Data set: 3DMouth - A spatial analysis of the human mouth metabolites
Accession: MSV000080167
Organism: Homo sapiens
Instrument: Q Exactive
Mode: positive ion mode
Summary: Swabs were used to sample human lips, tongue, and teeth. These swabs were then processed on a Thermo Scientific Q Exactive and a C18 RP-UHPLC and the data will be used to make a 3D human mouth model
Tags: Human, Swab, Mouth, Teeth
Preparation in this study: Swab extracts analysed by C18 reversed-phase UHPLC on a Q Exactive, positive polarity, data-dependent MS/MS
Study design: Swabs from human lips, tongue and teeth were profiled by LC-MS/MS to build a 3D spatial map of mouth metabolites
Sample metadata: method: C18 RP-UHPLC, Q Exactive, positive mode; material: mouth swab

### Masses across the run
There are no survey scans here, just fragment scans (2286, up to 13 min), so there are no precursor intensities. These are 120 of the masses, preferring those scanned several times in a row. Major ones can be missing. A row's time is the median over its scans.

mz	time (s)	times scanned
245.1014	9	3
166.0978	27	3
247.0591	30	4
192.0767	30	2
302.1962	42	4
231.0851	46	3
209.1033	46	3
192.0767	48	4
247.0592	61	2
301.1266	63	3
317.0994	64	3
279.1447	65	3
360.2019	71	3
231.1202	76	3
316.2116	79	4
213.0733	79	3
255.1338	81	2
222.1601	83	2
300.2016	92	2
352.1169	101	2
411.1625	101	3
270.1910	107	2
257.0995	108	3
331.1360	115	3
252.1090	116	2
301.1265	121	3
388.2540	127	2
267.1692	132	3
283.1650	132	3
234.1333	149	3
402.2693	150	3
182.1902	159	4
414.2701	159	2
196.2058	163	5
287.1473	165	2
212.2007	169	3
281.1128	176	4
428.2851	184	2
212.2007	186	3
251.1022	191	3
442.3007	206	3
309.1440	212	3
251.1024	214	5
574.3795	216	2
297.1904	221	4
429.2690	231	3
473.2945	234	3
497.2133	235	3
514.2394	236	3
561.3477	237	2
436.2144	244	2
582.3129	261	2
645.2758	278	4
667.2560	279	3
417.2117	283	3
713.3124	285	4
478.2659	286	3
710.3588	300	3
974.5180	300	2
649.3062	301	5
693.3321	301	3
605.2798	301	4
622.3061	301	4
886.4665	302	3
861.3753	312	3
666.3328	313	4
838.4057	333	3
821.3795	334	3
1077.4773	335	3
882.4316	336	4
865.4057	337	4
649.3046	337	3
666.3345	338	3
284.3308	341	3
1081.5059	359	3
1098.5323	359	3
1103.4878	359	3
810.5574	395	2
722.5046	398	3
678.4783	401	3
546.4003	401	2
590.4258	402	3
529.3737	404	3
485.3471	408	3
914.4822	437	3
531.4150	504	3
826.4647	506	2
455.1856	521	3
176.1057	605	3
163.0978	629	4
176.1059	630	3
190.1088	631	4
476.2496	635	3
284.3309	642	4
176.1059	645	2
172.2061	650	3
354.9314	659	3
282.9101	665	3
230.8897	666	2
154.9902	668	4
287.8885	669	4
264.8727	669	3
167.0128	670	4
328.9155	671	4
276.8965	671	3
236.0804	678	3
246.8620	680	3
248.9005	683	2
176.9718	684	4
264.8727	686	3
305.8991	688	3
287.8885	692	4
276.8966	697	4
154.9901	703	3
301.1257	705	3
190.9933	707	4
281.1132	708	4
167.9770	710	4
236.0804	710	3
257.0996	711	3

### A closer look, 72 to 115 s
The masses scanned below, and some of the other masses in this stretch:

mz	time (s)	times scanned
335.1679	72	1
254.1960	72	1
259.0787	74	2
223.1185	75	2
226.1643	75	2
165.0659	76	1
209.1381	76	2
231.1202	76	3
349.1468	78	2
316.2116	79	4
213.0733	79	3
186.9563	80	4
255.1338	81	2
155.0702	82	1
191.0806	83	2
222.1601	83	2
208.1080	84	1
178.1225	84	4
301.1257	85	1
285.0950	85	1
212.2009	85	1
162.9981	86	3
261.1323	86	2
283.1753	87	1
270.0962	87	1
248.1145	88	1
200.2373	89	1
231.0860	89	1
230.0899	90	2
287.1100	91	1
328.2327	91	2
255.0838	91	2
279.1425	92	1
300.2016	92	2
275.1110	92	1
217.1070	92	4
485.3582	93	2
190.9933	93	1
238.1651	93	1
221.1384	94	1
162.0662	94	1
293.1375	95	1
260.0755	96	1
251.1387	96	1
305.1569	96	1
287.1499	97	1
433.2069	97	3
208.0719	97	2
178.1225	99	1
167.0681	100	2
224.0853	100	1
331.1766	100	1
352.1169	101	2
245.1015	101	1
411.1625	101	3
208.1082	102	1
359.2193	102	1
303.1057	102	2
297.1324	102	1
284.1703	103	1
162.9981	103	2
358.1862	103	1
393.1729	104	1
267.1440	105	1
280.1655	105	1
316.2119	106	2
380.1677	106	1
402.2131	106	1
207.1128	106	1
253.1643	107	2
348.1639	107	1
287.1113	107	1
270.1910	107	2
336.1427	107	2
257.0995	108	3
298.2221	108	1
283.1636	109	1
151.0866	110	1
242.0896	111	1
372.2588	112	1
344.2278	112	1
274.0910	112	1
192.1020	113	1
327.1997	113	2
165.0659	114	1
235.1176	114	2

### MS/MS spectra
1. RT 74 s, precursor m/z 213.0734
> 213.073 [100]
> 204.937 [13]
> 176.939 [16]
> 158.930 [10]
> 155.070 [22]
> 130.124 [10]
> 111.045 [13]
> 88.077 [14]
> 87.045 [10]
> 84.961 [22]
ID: Best ion formula, uncertain: C8H14NaO5+. This scan alone may not settle the call.

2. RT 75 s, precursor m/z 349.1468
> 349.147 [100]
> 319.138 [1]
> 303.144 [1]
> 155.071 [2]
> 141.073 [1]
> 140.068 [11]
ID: Precursor loses CH2O to 319.138, CH2O2 to 303.144.

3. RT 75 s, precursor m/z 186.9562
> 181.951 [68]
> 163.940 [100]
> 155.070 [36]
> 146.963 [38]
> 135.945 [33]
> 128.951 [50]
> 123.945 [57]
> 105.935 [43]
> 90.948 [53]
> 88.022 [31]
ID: Reads as inorganic or metal-containing ion.

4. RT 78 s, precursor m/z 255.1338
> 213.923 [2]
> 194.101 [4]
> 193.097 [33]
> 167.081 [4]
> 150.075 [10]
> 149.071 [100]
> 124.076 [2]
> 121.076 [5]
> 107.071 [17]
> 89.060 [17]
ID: Fragment formulas: 193.097 C10H13N2O2+, 149.071 C8H9N2O+, 107.071 C4H11O3+, 89.060 C4H9O2+. [M+H]+ of C12H18N2O4; a weak lead is Cc1ccc(NC(=O)OCCOCCO)cc1N or something close to it. Likely class: Benzene and substituted derivatives.
Possible structures for C12H18N2O4 [M+H]+ (probability): Cc1ccc(NC(=O)OCCOCCO)cc1N, p=0.39; Cc1ccc(N)cc1NC(=O)OCCOCCO, p=0.21; Cc1c(N)cccc1NC(=O)OCCOCCO, p=0.15; not listed, p=0.25

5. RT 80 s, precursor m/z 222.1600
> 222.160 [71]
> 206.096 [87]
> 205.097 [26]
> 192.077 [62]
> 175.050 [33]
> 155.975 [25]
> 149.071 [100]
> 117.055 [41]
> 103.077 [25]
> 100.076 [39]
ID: Peaks explained: 149.071 C8H9N2O+, 100.076 C5H10NO+. C12H20N3O+; most likely C12H19N3O as [M+H]+. No structure assigned. Much of the strong signal is not assigned to this ion.

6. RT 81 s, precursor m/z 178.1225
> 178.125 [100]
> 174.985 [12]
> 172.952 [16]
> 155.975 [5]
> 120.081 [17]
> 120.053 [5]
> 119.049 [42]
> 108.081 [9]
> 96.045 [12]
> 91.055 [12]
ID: Precursor loses C3H9N to 119.049. Low-mass fragments fit 108.081 C7H10N+, 91.055 C7H7+. Possible markers: 91.055 (benzyl or tropylium).

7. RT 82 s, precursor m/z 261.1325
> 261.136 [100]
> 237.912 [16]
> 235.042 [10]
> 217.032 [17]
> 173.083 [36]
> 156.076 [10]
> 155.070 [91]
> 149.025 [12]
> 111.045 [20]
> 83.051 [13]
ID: Likely magnesium adduct ion: MgC12H19N3O2+.

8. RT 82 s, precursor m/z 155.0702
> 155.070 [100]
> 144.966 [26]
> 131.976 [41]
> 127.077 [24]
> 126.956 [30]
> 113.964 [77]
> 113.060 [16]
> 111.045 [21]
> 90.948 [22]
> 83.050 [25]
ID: Best ion formula, uncertain: C8H11O3+. This scan alone may not settle the call. Much of the strong signal is not assigned to this ion.

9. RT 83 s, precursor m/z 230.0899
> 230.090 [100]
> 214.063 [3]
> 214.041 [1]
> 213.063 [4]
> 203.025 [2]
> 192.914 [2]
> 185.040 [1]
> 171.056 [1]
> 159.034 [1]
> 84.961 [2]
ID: Composition C10H13N3NaO2+; not identified further. Another ion of the same compound would help confirm this.

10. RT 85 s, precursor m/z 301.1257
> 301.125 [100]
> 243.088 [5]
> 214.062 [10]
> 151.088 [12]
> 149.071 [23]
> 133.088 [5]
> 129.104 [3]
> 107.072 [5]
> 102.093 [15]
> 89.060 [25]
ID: C13H18N4NaO3+; most likely C13H18N4O3 as [M+Na]+. No structure assigned. Another ion of the same compound would help confirm this.

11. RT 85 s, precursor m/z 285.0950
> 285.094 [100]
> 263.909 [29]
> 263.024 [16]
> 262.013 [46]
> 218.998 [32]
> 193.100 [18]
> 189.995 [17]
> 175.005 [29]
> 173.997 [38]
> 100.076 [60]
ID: Unknown.

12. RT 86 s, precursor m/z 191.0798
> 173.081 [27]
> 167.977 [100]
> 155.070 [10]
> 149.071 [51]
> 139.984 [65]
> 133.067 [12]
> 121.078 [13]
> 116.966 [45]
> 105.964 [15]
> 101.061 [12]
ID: Reads as inorganic or metal-containing ion. This scan alone may not settle the call.

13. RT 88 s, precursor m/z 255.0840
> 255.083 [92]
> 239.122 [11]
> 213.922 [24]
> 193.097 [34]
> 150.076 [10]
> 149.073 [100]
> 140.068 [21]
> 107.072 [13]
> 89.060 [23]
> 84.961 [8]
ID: Best ion formula, uncertain: C10H16NaO6+. Another ion of the same compound would help confirm this. Much of the strong signal is not assigned to this ion.

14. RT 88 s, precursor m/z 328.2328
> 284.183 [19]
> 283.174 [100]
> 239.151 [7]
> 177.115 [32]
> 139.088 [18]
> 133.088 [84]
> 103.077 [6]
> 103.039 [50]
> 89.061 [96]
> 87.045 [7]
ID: Fragments: 283.174 C12H27O7+, 103.077 C5H11O2+, 103.039 C4H7O3+, 89.061 C4H9O2+, 87.045 C4H7O2+. Best ion formula, uncertain: C14H34NO7+. Likely class: Organooxygen compounds.

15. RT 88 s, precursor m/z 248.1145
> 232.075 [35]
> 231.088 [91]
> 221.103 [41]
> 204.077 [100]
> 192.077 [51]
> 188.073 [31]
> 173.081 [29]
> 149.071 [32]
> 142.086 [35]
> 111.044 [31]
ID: Precursor loses NH3 to 231.088, HCN to 221.103, C2H5NO2 to 173.081.

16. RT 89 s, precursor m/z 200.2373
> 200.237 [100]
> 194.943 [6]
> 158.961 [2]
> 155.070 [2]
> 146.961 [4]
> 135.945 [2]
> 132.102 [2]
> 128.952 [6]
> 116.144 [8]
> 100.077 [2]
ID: Best ion formula, uncertain: C13H30N+. This scan alone may not settle the call.

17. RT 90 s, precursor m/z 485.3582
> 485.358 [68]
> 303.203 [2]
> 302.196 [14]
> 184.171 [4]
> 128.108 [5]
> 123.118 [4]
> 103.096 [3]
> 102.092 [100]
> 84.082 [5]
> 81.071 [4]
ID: Assigned ions: 302.196 C15H28NO5+, 128.108 C7H14NO+, 102.092 C5H12NO+, 84.082 C5H10N+. Likely CC1(C)CC(OC(=O)CCC(=O)OC2CC(C)(C)N(CCO)C(C)(C)C2)CC(C)(C)N1CCO (C26H48N2O6, [M+H]+).
Possible structures for C26H48N2O6 [M+H]+ (probability): CC1(C)CC(OC(=O)CCC(=O)OC2CC(C)(C)N(CCO)C(C)(C)C2)CC(C)(C)N1CCO, p=0.72; CCON1C(C)(C)CC(OC(=O)CCC(=O)OC2CC(C)(C)N(OCC)C(C)(C)C2)CC1(C)C, p=0.04; not listed, p=0.24

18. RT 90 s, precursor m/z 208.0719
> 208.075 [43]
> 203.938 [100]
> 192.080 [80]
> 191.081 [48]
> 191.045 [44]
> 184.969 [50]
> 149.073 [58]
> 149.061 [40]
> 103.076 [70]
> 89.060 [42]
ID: Best ion formula, uncertain: C12H11NNaO+. Another ion of the same compound would help confirm this. Much of the strong signal is not assigned to this ion.

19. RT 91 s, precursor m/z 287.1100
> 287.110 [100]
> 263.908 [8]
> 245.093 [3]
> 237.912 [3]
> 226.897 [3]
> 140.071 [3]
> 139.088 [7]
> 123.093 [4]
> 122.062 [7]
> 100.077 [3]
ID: Reads as inorganic or metal-containing ion. This scan alone may not settle the call.

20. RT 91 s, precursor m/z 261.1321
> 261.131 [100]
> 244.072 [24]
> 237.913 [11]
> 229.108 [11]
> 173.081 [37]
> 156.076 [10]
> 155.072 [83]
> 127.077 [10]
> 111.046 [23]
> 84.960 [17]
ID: Likely magnesium adduct ion: MgC12H19N3O2+.

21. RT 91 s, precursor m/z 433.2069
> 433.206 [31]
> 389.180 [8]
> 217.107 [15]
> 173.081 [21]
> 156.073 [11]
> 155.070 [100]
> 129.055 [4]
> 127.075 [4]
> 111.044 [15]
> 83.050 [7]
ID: Assigned product ions: 217.107 C10H17O5+, 173.081 C8H13O4+. [M+H]+ of C20H32O10; best candidate, uncertain: 1,4,7,14,17,20-hexaoxacyclohexacosane-8,13,21,26-tetrone, O=C1CCCCC(=O)OCCOCCOC(=O)CCCCC(=O)OCCOCCO1. Likely class: Carboxylic acids and derivatives.
Possible structures for C20H32O10 [M+H]+ (probability): 1,4,7,14,17,20-hexaoxacyclohexacosane-8,13,21,26-tetrone, O=C1CCCCC(=O)OCCOCCOC(=O)CCCCC(=O)OCCOCCO1, p=0.67; not listed, p=0.33

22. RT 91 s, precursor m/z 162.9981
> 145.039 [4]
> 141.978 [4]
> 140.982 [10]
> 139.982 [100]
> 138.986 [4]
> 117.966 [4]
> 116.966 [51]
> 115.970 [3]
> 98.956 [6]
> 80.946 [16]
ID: Reads as inorganic or metal-containing ion.

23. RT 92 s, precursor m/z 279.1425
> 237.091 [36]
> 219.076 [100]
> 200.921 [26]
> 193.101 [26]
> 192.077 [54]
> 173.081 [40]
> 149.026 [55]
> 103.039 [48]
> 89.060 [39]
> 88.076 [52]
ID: Assigned product ions: 219.076 C11H11N2O3+, 192.077 C9H10N3O2+, 88.076 C4H10NO+. C13H19N4O3+; most likely C13H18N4O3 as [M+H]+. No structure assigned.

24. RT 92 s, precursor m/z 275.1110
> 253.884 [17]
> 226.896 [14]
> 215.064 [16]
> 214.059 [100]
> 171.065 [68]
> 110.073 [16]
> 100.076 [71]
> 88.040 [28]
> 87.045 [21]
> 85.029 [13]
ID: Low-mass fragments fit 88.040 C3H6NO2+, 87.045 C4H7O2+, 85.029 C4H5O2+.

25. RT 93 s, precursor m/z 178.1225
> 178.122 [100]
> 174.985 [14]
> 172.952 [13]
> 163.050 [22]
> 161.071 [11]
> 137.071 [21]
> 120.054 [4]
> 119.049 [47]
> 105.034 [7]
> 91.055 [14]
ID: Fragment formulas: 119.049 C8H7O+, 105.034 C7H5O+, 91.055 C7H7+. Composition C11H16NO+; not identified further.

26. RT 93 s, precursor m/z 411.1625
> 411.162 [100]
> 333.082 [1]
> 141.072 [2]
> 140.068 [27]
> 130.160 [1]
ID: Composition C18H28NaO9+; not identified further. Another ion of the same compound would help confirm this.

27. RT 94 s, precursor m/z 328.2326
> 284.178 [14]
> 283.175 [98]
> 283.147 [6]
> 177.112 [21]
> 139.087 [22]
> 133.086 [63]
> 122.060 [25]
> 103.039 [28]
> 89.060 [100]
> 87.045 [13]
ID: Assigned ions: 283.175 C12H27O7+, 89.060 C4H9O2+. Best ion formula, uncertain: C14H34NO7+. Likely class: Organooxygen compounds.

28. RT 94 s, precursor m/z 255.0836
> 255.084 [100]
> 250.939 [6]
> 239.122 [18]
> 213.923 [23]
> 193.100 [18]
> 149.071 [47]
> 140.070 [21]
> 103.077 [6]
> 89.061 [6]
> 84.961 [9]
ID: Low-mass fragments fit 89.061 C4H9O2+.

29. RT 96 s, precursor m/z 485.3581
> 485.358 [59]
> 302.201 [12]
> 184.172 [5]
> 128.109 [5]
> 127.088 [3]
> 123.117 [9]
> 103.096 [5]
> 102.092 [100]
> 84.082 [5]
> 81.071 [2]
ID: Fragments: 184.172 C11H22NO+, 128.109 C7H14NO+, 123.117 C9H15+, 102.092 C5H12NO+. Likely CC1(C)CC(OC(=O)CCC(=O)OC2CC(C)(C)N(CCO)C(C)(C)C2)CC(C)(C)N1CCO (C26H48N2O6, [M+H]+). Likely class: Piperidines.
Possible structures for C26H48N2O6 [M+H]+ (probability): CC1(C)CC(OC(=O)CCC(=O)OC2CC(C)(C)N(CCO)C(C)(C)C2)CC(C)(C)N1CCO, p=0.72; CCON1C(C)(C)CC(OC(=O)CCC(=O)OC2CC(C)(C)N(OCC)C(C)(C)C2)CC1(C)C, p=0.04; not listed, p=0.24

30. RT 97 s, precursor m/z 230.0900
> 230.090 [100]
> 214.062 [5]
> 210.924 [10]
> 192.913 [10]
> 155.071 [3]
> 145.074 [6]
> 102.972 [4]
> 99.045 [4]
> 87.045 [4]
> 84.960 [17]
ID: Composition C10H13N3NaO2+; not identified further. Another ion of the same compound would help confirm this.

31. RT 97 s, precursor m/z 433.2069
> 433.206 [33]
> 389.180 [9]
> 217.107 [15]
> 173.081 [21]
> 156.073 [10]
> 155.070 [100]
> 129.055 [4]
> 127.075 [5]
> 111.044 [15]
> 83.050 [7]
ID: Assigned product ions: 217.107 C10H17O5+, 173.081 C8H13O4+, 111.044 C6H7O2+. [M+H]+ of C20H32O10; best candidate, uncertain: 1,4,7,14,17,20-hexaoxacyclohexacosane-8,13,21,26-tetrone, O=C1CCCCC(=O)OCCOCCOC(=O)CCCCC(=O)OCCOCCO1. Likely class: Carboxylic acids and derivatives.
Possible structures for C20H32O10 [M+H]+ (probability): 1,4,7,14,17,20-hexaoxacyclohexacosane-8,13,21,26-tetrone, O=C1CCCCC(=O)OCCOCCOC(=O)CCCCC(=O)OCCOCCO1, p=0.67; not listed, p=0.33

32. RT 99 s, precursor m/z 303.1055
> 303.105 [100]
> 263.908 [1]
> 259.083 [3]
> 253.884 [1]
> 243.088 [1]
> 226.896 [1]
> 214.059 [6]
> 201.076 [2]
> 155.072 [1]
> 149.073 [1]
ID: C11H20NaO8+; most likely C11H20O8 as [M+Na]+. No structure assigned. This scan alone may not settle the call.

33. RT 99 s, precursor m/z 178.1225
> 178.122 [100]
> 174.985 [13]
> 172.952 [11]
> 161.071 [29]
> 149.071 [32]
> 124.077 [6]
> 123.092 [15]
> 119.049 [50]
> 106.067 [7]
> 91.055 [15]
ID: Peaks explained: 119.049 C8H7O+, 91.055 C7H7+. Best ion formula, uncertain: C11H16NO+.

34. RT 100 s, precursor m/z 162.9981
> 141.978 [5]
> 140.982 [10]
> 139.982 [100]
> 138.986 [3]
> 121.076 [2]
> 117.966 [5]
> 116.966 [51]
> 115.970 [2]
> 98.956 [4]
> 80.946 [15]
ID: Reads as inorganic or metal-containing ion.

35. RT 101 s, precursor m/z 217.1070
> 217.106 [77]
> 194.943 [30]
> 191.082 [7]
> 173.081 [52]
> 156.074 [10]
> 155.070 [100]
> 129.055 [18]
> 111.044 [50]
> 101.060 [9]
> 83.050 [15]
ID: Fragment formulas: 173.081 C8H13O4+, 129.055 C6H9O3+, 111.044 C6H7O2+. Best ion formula, uncertain: C10H17O5+.

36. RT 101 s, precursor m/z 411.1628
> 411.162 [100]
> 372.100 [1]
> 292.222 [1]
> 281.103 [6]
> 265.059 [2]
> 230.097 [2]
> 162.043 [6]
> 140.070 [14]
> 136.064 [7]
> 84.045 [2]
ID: C16H23N6O7+; most likely C16H22N6O7 as [M+H]+. No structure assigned. This scan alone may not settle the call.

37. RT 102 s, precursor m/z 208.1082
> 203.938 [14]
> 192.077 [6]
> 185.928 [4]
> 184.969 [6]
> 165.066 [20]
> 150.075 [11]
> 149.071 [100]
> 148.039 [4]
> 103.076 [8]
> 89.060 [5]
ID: C10H14N3O2+; most likely C10H13N3O2 as [M+H]+. No structure assigned.

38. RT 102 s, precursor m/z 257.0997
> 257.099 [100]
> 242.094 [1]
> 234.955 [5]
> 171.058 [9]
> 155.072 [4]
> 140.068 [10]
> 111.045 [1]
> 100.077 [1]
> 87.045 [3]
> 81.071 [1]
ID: Composition C10H18NaO6+; not identified further. Another ion of the same compound would help confirm this.

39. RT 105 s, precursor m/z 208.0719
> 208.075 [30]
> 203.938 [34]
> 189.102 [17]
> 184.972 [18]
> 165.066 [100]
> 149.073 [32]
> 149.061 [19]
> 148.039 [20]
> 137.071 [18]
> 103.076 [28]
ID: Fragments: 165.066 C8H9N2O2+, 149.073 C8H9N2O+, 148.039 C8H6NO2+. C9H10N3O3+; most likely C9H9N3O3 as [M+H]+. No structure assigned.

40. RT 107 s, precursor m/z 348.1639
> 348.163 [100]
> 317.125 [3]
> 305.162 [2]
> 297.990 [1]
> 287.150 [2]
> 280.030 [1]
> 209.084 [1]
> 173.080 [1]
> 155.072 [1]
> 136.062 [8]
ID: Composition C13H27NNaO8+; not identified further. Another ion of the same compound would help confirm this.

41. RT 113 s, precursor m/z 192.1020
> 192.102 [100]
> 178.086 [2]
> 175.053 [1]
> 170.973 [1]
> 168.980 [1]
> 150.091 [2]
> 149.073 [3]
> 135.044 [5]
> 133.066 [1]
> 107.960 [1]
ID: Assigned ions: 178.086 C10H12NO2+, 150.091 C9H12NO+, 135.044 C8H7O2+, 133.066 C9H9O+. Composition C11H14NO2+; not identified further.

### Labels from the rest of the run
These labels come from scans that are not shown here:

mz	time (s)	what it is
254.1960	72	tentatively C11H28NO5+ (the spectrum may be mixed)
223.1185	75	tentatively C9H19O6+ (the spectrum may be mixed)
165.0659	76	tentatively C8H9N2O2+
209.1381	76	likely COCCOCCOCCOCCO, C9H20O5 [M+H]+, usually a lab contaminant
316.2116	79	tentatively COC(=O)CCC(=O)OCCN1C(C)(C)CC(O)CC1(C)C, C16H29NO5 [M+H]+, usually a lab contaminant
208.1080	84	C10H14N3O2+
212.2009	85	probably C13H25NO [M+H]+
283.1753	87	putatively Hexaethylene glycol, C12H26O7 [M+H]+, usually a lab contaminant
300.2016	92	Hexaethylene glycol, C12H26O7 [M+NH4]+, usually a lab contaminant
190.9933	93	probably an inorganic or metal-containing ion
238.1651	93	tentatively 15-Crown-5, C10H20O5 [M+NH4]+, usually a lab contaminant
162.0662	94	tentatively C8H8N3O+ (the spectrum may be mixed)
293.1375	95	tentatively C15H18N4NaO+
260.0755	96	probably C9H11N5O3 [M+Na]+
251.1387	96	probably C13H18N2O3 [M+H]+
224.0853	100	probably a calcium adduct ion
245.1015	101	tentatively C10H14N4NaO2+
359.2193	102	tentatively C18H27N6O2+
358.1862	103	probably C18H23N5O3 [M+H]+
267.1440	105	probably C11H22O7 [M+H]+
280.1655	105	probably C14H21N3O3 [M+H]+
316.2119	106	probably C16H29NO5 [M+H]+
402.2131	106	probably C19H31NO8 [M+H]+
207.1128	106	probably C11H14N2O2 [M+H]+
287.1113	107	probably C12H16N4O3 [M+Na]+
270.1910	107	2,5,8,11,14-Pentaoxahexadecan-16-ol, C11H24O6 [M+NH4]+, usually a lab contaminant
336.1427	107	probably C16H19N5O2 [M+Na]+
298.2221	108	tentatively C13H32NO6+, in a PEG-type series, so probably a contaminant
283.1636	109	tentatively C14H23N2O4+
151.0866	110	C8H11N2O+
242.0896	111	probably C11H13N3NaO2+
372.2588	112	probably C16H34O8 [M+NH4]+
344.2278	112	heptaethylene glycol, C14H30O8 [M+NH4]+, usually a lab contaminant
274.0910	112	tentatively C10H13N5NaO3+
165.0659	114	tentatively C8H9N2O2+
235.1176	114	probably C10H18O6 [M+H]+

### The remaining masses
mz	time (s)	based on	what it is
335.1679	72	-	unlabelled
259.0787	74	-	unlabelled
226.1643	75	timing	probably [M+NH4]+ of the molecule that gives 209.1381 (likely COCCOCCOCCOCCO), usually a lab contaminant
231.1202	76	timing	probably [M+Na]+ of the molecule that gives 209.1381 (likely COCCOCCOCCOCCO), usually a lab contaminant
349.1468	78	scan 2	unlabelled
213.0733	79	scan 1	tentatively C8H14NaO5+
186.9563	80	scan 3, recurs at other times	probably an inorganic or metal-containing ion (perhaps background, or a peak's tail)
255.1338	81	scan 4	tentatively Cc1ccc(NC(=O)OCCOCCO)cc1N or an isomer, C12H18N2O4 [M+H]+
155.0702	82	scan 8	tentatively C8H11O3+ (the spectrum may be mixed)
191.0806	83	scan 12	probably an inorganic or metal-containing ion
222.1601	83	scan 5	probably C12H19N3O [M+H]+ (the spectrum may be mixed)
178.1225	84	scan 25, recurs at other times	probably C11H16NO+ (perhaps background, or a peak's tail)
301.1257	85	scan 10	probably C13H18N4O3 [M+Na]+
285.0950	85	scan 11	unlabelled
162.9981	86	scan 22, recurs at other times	probably an inorganic or metal-containing ion (perhaps background, or a peak's tail)
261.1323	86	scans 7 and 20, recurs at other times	probably a magnesium adduct ion (perhaps background, or a peak's tail)
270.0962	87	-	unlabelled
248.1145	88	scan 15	unlabelled
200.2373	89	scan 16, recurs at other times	tentatively C13H30N+ (perhaps background, or a peak's tail)
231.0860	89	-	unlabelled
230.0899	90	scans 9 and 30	probably C10H13N3NaO2+
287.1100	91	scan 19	probably an inorganic or metal-containing ion
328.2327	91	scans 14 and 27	tentatively C14H34NO7+
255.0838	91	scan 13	tentatively C10H16NaO6+ (the spectrum may be mixed)
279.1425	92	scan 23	probably C13H18N4O3 [M+H]+
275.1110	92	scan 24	unlabelled
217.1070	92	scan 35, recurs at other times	tentatively C10H17O5+ (perhaps background, or a peak's tail)
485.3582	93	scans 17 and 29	likely CC1(C)CC(OC(=O)CCC(=O)OC2CC(C)(C)N(CCO)C(C)(C)C2)CC(C)(C)N1CCO, C26H48N2O6 [M+H]+, usually a lab contaminant
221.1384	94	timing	probably [M+H]+ of the molecule that gives 238.1651 (tentatively 15-Crown-5), usually a lab contaminant
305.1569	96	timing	probably [M+Na]+ of the molecule that gives 300.2016 (Hexaethylene glycol), usually a lab contaminant
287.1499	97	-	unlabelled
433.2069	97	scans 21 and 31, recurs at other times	tentatively 1,4,7,14,17,20-hexaoxacyclohexacosane-8,13,21,26-tetrone, C20H32O10 [M+H]+, usually a lab contaminant (perhaps background, or a peak's tail)
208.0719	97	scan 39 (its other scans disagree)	probably C9H9N3O3 [M+H]+
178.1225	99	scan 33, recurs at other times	tentatively C11H16NO+ (perhaps background, or a peak's tail)
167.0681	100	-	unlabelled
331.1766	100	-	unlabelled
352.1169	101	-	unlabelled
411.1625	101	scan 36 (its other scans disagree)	probably C16H22N6O7 [M+H]+
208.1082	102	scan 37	probably C10H13N3O2 [M+H]+
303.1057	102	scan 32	probably C11H20O8 [M+Na]+
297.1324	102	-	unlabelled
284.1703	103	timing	probably [M+NH4]+ of the molecule that gives 267.1440 (C11H22O7)
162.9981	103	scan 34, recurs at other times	probably an inorganic or metal-containing ion (perhaps background, or a peak's tail)
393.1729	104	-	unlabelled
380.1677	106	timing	probably [M+Na]+ of the molecule that gives 358.1862 (C18H23N5O3)
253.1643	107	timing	probably [M+H]+ of the molecule that gives 270.1910 (2,5,8,11,14-Pentaoxahexadecan-16-ol), usually a lab contaminant
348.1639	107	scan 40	probably C13H27NNaO8+
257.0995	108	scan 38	probably C10H18NaO6+
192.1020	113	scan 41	C11H14NO2+
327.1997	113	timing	probably [M+H]+ of the molecule that gives 344.2278 (heptaethylene glycol), usually a lab contaminant

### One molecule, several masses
- At 76 s, 3 masses probably come from one molecule, likely COCCOCCOCCOCCO (C9H20O5), usually a lab contaminant: 209.1381 [M+H]+, 231.1202 [M+Na]+ and 226.1643 [M+NH4]+.
- At 92 s, 2 masses probably come from one molecule, Hexaethylene glycol (C12H26O7), usually a lab contaminant: 300.2016 [M+NH4]+ and 305.1569 [M+Na]+.
- At 93 s, 2 masses probably come from one molecule, tentatively 15-Crown-5 (C10H20O5), usually a lab contaminant: 238.1651 [M+NH4]+ and 221.1384 [M+H]+.
- At 103 s, 2 masses probably come from one molecule, C18H23N5O3: 358.1862 [M+H]+ and 380.1677 [M+Na]+.
- At 105 s, 2 masses probably come from one molecule, C11H22O7: 267.1440 [M+H]+ and 284.1703 [M+NH4]+.
- At 107 s, 2 masses probably come from one molecule, 2,5,8,11,14-Pentaoxahexadecan-16-ol (C11H24O6), usually a lab contaminant: 270.1910 [M+NH4]+ and 253.1643 [M+H]+.
- At 112 s, 2 masses probably come from one molecule, heptaethylene glycol (C14H30O8), usually a lab contaminant: 344.2278 [M+NH4]+ and 327.1997 [M+H]+.